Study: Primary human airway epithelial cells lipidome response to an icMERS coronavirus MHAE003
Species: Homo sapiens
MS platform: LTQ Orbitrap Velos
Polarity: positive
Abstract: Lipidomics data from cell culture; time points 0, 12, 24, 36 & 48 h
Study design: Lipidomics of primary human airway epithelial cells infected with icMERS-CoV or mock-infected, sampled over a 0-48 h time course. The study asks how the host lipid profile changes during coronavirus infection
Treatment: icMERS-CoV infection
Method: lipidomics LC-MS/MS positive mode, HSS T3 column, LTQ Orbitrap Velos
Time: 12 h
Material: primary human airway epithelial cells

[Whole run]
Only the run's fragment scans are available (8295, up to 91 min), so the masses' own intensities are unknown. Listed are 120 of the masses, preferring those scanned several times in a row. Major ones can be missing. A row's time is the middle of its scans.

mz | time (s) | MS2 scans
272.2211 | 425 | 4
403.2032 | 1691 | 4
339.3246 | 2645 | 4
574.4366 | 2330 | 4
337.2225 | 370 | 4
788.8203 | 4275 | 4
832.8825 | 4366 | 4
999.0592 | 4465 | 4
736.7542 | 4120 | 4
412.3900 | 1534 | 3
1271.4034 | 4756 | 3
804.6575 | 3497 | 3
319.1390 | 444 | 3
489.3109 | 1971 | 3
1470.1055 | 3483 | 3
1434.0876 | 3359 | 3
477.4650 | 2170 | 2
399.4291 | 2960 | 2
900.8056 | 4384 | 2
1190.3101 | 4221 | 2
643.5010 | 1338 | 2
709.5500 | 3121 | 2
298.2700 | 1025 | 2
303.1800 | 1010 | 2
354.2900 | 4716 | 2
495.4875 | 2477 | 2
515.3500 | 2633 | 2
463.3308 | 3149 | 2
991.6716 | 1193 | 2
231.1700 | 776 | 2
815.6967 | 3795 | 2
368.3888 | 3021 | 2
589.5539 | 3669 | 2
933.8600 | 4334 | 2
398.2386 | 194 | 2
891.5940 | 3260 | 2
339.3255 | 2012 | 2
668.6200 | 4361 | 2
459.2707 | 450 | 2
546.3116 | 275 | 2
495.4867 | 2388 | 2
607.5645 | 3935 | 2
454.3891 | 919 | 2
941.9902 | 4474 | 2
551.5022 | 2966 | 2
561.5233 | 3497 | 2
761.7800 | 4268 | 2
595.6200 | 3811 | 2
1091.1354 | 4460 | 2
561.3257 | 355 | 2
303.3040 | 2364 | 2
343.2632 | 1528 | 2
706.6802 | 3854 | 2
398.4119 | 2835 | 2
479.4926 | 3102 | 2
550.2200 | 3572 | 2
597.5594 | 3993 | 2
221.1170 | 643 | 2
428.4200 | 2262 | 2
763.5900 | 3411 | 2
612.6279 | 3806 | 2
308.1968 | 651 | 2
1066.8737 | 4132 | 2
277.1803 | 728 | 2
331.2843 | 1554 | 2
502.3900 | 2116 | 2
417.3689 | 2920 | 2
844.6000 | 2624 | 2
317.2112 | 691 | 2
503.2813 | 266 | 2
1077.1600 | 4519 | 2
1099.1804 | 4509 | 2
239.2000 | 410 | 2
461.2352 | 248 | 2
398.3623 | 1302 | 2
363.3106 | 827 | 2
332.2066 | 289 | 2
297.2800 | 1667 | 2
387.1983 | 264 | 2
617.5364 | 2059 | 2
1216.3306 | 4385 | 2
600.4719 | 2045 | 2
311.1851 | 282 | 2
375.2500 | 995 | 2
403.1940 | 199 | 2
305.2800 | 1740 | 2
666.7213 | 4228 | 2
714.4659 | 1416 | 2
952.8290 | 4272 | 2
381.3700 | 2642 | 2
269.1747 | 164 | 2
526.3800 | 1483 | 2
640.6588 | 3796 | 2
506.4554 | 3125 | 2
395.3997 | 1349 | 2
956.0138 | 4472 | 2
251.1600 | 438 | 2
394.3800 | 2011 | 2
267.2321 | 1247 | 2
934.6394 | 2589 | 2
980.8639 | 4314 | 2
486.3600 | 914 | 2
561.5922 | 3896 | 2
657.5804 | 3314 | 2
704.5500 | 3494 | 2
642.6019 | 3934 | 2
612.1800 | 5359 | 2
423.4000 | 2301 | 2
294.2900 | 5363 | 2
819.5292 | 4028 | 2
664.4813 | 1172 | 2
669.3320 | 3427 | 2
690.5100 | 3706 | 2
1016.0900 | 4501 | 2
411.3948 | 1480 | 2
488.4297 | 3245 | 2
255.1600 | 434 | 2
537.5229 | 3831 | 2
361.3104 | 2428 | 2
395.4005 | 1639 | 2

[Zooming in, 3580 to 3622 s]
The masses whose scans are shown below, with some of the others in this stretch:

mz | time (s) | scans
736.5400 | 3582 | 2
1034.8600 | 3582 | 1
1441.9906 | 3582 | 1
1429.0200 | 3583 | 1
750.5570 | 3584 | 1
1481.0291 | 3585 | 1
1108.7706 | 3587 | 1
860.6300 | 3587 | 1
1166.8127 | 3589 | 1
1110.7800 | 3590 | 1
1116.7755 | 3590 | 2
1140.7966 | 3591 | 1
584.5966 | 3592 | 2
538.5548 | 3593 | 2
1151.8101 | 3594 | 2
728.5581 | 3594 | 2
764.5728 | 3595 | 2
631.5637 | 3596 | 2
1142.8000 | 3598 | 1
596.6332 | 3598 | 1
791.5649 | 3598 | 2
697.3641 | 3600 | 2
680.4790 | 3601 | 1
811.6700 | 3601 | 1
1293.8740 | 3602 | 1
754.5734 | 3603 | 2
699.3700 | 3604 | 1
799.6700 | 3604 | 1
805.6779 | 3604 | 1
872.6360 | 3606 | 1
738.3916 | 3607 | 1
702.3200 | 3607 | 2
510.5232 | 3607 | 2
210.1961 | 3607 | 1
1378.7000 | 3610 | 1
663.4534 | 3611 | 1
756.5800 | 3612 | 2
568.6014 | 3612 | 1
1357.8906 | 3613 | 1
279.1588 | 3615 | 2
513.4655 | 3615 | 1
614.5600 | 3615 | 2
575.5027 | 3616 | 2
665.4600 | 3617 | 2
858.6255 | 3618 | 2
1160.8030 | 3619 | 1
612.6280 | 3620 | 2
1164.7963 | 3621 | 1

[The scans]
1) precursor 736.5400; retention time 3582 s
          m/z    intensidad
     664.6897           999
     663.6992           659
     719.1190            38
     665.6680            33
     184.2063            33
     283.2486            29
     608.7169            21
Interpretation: Tentative composition C51H71NNaO+. Some main peaks are unassigned, so the spectrum may be mixed.

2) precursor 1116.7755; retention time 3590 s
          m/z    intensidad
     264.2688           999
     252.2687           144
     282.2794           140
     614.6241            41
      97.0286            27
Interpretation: Tentatively iGb3Cer d18:1/24:1, CCCCCCCCC=CCCCCCCCCCCCCCC(=O)NC(COC1OC(CO)C(OC2OC(CO)C(O)C(OC3OC(CO)C(O)C(O)C3O)C2O)C(O)C1O)C(O)C=CCCCCCCCCCCCCC or a related isomer (C60H111NO18, [M+H-H2O]+). Likely class: Sphingolipids.
Fragment ions: 252.2687: C17H34N+ | 264.2688: C18H34N+ | 282.2794: C18H36NO+ | 614.6241: C42H80NO+

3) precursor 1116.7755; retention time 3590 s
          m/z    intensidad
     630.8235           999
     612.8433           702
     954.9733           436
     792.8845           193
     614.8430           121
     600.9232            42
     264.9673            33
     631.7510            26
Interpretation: Tentative composition C60H110NO17+. A better scan would help confirm this. Some main peaks are unassigned, so the spectrum may be mixed.

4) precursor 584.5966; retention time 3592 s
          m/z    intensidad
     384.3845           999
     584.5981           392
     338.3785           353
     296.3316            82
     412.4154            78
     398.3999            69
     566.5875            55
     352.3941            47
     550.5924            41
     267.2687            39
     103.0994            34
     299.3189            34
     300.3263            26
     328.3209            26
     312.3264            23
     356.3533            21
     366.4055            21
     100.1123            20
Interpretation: Tentative composition C37H78NO3+.
Fragment ions: 296.3316: C20H42N+ | 338.3785: C23H48N+ | 352.3941: C24H50N+ | 384.3845: C24H50NO2+ | 398.3999: C25H52NO2+ | 412.4154: C26H54NO2+ | 566.5875: C37H76NO2+ (loss of H2O) | 584.5981: precursor

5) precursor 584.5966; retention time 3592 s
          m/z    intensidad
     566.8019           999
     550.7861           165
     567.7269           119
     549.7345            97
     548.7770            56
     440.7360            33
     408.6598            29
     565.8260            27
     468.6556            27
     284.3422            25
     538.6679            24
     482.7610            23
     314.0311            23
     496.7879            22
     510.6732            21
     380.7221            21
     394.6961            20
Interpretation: Reads as inorganic or metal-containing ion.

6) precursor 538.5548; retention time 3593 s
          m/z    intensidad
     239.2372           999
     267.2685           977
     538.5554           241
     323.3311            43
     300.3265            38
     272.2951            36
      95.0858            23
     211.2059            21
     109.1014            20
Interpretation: Ion formula C35H72NO2+; adduct and structure open.
Fragment ions: 239.2372: C16H31O+ | 267.2685: C18H35O+ | 323.3311: C22H43O+ | 538.5554: precursor

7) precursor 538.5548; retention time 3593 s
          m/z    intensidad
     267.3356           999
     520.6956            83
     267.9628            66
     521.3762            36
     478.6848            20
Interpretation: Ion formula C35H72NO2+; adduct and structure open. A better scan would help confirm this. Some main peaks are unassigned, so the spectrum may be mixed.

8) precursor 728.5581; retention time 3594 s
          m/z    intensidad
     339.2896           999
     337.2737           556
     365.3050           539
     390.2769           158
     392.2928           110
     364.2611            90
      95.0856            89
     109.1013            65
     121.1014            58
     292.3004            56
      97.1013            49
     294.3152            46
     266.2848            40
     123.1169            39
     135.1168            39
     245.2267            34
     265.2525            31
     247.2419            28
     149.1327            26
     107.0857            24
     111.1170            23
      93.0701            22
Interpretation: C41H79NO7P+; most likely C41H78NO7P as [M+H]+. No structure assigned. Likely class: Glycerophospholipids.
Fragment ions: 95.0856: C7H11+ | 97.1013: C7H13+ | 109.1013: C8H13+ | 121.1014: C9H13+ | 266.2848: C18H36N+ | 292.3004: C20H38N+ | 294.3152: C20H40N+ | 337.2737: C21H37O3+ | 339.2896: C21H39O3+ | 364.2611: C18H39NO4P+ | 365.3050: C23H41O3+

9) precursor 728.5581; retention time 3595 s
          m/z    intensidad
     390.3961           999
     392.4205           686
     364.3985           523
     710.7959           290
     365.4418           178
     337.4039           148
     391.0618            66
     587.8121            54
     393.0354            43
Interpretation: Ion formula C41H79NO7P+; adduct and structure open. A better scan would help confirm this. Some main peaks are unassigned, so the spectrum may be mixed.

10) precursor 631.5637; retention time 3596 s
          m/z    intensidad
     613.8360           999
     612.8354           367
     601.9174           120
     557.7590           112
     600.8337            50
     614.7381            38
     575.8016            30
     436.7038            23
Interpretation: Reads as inorganic or metal-containing ion.

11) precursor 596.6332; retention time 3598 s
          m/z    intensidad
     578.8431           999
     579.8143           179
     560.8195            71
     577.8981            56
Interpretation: Tentative composition C39H82NO2+. A better scan would help confirm this.

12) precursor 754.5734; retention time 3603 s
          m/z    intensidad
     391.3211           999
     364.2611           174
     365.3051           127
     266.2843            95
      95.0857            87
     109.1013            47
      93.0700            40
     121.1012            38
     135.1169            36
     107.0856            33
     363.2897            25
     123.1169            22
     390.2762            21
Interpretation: Ion formula C43H81NO7P+; adduct and structure open. Likely class: Glycerophospholipids.
Fragment ions: 95.0857: C7H11+ | 109.1013: C8H13+ | 266.2843: C18H36N+ | 364.2611: C18H39NO4P+ | 365.3051: C23H41O3+ | 391.3211: C25H43O3+

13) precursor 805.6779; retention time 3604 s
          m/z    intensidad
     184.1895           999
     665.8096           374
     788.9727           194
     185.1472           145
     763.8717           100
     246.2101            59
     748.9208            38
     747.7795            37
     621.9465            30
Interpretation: Tentative composition C45H94N2O7P+. A better scan would help confirm this. Some main peaks are unassigned, so the spectrum may be mixed.

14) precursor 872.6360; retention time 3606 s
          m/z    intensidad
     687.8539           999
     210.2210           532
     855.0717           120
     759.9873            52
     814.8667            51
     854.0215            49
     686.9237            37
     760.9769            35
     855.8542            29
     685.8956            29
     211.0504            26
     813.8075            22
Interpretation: Tentative composition C48H91NO10P+. A better scan would help confirm this. Some main peaks are unassigned, so the spectrum may be mixed.

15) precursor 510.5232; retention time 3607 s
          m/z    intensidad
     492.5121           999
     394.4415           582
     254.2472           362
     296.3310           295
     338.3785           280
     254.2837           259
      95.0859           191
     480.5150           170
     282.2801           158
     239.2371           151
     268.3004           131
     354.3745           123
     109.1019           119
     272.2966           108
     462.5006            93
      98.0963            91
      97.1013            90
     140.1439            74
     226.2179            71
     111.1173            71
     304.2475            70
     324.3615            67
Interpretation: C33H68NO2+; most likely C33H67NO2 as [M+H]+. No structure assigned.
Fragment ions: 95.0859: C7H11+ | 97.1013: C7H13+ | 98.0963: C6H12N+ | 109.1019: C8H13+ | 111.1173: C8H15+ | 140.1439: C9H18N+ | 226.2179: C14H28NO+ | 239.2371: C16H31O+ | 254.2472: C16H32NO+ | 254.2837: C17H36N+ | 268.3004: C18H38N+ | 272.2966: C17H38NO+ | 282.2801: C18H36NO+ | 296.3310: C20H42N+ | 324.3615: C22H46N+ | 338.3785: C23H48N+ | 354.3745: C23H48NO+ | 394.4415: C27H56N+ | 480.5150: C32H66NO+ (loss of CH2O) | 492.5121: C33H66NO+ (loss of H2O)

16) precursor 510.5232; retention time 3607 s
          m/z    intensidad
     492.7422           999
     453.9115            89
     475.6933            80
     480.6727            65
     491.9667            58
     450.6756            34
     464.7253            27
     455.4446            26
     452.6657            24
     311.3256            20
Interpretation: Reads as inorganic or metal-containing ion.

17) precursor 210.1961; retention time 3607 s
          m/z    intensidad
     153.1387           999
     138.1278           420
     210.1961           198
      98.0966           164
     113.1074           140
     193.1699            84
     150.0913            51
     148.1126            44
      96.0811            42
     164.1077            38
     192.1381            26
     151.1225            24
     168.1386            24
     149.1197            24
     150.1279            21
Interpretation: C12H24N3+; most likely C12H23N3 as [M+H]+. No structure assigned.
Fragment ions: 96.0811: C6H10N+ | 98.0966: C6H12N+ | 113.1074: C6H13N2+ (loss of C6H11N) | 138.1278: C9H16N+ (loss of C3H8N2) | 153.1387: C9H17N2+ (loss of C3H7N) | 193.1699: C12H21N2+ (loss of NH3) | 210.1961: precursor

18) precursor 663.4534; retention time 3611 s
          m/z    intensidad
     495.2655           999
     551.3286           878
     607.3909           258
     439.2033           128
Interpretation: [M+H]+ of C42H63O4P, probably Tris(2,4-di-tert-butylphenyl)phosphate, CC(C)(C)c1ccc(OP(=O)(Oc2ccc(C(C)(C)C)cc2C(C)(C)C)Oc2ccc(C(C)(C)C)cc2C(C)(C)C)c(C(C)(C)C)c1. Likely class: Organic phosphoric acids and derivatives.
Fragment ions: 439.2033: C26H32O4P+ | 495.2655: C30H40O4P+ | 551.3286: C34H48O4P+ | 607.3909: C38H56O4P+ (loss of C4H8)
Structure candidates for C42H63O4P [M+H]+, most likely first: Tris(2,4-di-tert-butylphenyl)phosphate, CC(C)(C)c1ccc(OP(=O)(Oc2ccc(C(C)(C)C)cc2C(C)(C)C)Oc2ccc(C(C)(C)C)cc2C(C)(C)C)c(C(C)(C)C)c1, p=80% | tris(3,5-ditert-butylphenyl) phosphate, CC(C)(C)c1cc(OP(=O)(Oc2cc(C(C)(C)C)cc(C(C)(C)C)c2)Oc2cc(C(C)(C)C)cc(C(C)(C)C)c2)cc(C(C)(C)C)c1, p=4% | something else, p=16%

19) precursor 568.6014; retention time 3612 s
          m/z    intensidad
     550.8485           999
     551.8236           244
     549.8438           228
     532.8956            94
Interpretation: Ion formula C37H78NO2+; adduct and structure open. A better scan would help confirm this.

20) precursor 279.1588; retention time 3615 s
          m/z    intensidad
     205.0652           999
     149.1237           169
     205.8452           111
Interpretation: Tentative composition C16H23O4+. Some main peaks are unassigned, so the spectrum may be mixed.

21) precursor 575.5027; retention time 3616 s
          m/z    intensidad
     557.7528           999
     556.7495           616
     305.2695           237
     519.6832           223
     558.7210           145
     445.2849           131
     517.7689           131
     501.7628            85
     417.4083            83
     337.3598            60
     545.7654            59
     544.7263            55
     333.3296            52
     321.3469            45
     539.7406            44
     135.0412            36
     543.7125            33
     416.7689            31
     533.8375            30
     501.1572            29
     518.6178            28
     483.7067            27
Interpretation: Reads as inorganic or metal-containing ion.

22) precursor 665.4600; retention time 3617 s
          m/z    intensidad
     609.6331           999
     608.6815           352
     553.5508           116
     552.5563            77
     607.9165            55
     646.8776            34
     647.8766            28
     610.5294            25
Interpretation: Tentative composition C42H64O4P+. What was isolated is the M+2 isotope of that ion.

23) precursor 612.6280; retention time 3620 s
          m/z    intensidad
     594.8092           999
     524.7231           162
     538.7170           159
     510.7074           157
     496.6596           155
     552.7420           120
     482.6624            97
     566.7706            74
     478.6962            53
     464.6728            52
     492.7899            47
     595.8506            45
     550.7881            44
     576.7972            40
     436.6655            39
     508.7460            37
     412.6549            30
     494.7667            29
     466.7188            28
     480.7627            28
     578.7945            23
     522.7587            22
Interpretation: Reads as inorganic or metal-containing ion.

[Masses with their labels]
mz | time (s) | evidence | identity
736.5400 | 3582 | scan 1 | tentatively C51H71NNaO+ (the spectrum may be mixed)
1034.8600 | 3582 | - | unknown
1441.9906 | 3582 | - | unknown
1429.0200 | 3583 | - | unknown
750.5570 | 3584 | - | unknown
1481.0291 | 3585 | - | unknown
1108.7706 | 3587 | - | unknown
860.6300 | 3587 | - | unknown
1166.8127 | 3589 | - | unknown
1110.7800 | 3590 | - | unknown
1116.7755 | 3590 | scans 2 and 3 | tentatively iGb3Cer d18:1/24:1 or an isomer, C60H111NO18 [M+H-H2O]+
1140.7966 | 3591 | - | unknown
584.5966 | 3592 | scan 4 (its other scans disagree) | tentatively C37H78NO3+
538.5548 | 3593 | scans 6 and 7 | C35H72NO2+
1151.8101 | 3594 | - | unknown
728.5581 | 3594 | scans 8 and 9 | probably C41H78NO7P [M+H]+
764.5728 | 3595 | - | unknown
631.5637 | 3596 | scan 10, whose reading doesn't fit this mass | unknown
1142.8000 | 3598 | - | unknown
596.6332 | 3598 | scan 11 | tentatively C39H82NO2+
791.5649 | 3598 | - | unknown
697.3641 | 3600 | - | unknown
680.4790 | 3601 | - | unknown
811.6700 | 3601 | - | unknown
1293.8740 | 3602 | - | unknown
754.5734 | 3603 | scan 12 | C43H81NO7P+
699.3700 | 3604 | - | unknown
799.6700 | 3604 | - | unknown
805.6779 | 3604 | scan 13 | tentatively C45H94N2O7P+ (the spectrum may be mixed)
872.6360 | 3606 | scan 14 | tentatively C48H91NO10P+ (the spectrum may be mixed)
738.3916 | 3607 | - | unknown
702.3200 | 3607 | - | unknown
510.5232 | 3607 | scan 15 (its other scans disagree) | probably C33H67NO2 [M+H]+
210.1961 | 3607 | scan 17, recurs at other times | probably C12H23N3 [M+H]+ (perhaps background, or a peak's tail)
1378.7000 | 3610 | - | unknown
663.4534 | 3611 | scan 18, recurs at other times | likely Tris(2,4-di-tert-butylphenyl)phosphate, C42H63O4P [M+H]+, usually a lab contaminant (perhaps background, or a peak's tail)
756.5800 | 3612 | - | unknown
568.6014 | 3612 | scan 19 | probably C37H78NO2+
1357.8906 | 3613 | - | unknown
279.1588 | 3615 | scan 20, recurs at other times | tentatively C16H23O4+ (the spectrum may be mixed) (perhaps background, or a peak's tail)
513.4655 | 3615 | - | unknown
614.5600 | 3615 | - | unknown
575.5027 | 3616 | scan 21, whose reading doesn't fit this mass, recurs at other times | unknown (perhaps background, or a peak's tail)
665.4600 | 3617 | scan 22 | perhaps an isotope peak of C42H64O4P+
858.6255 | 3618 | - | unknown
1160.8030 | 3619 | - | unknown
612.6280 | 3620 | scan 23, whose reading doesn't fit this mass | unknown
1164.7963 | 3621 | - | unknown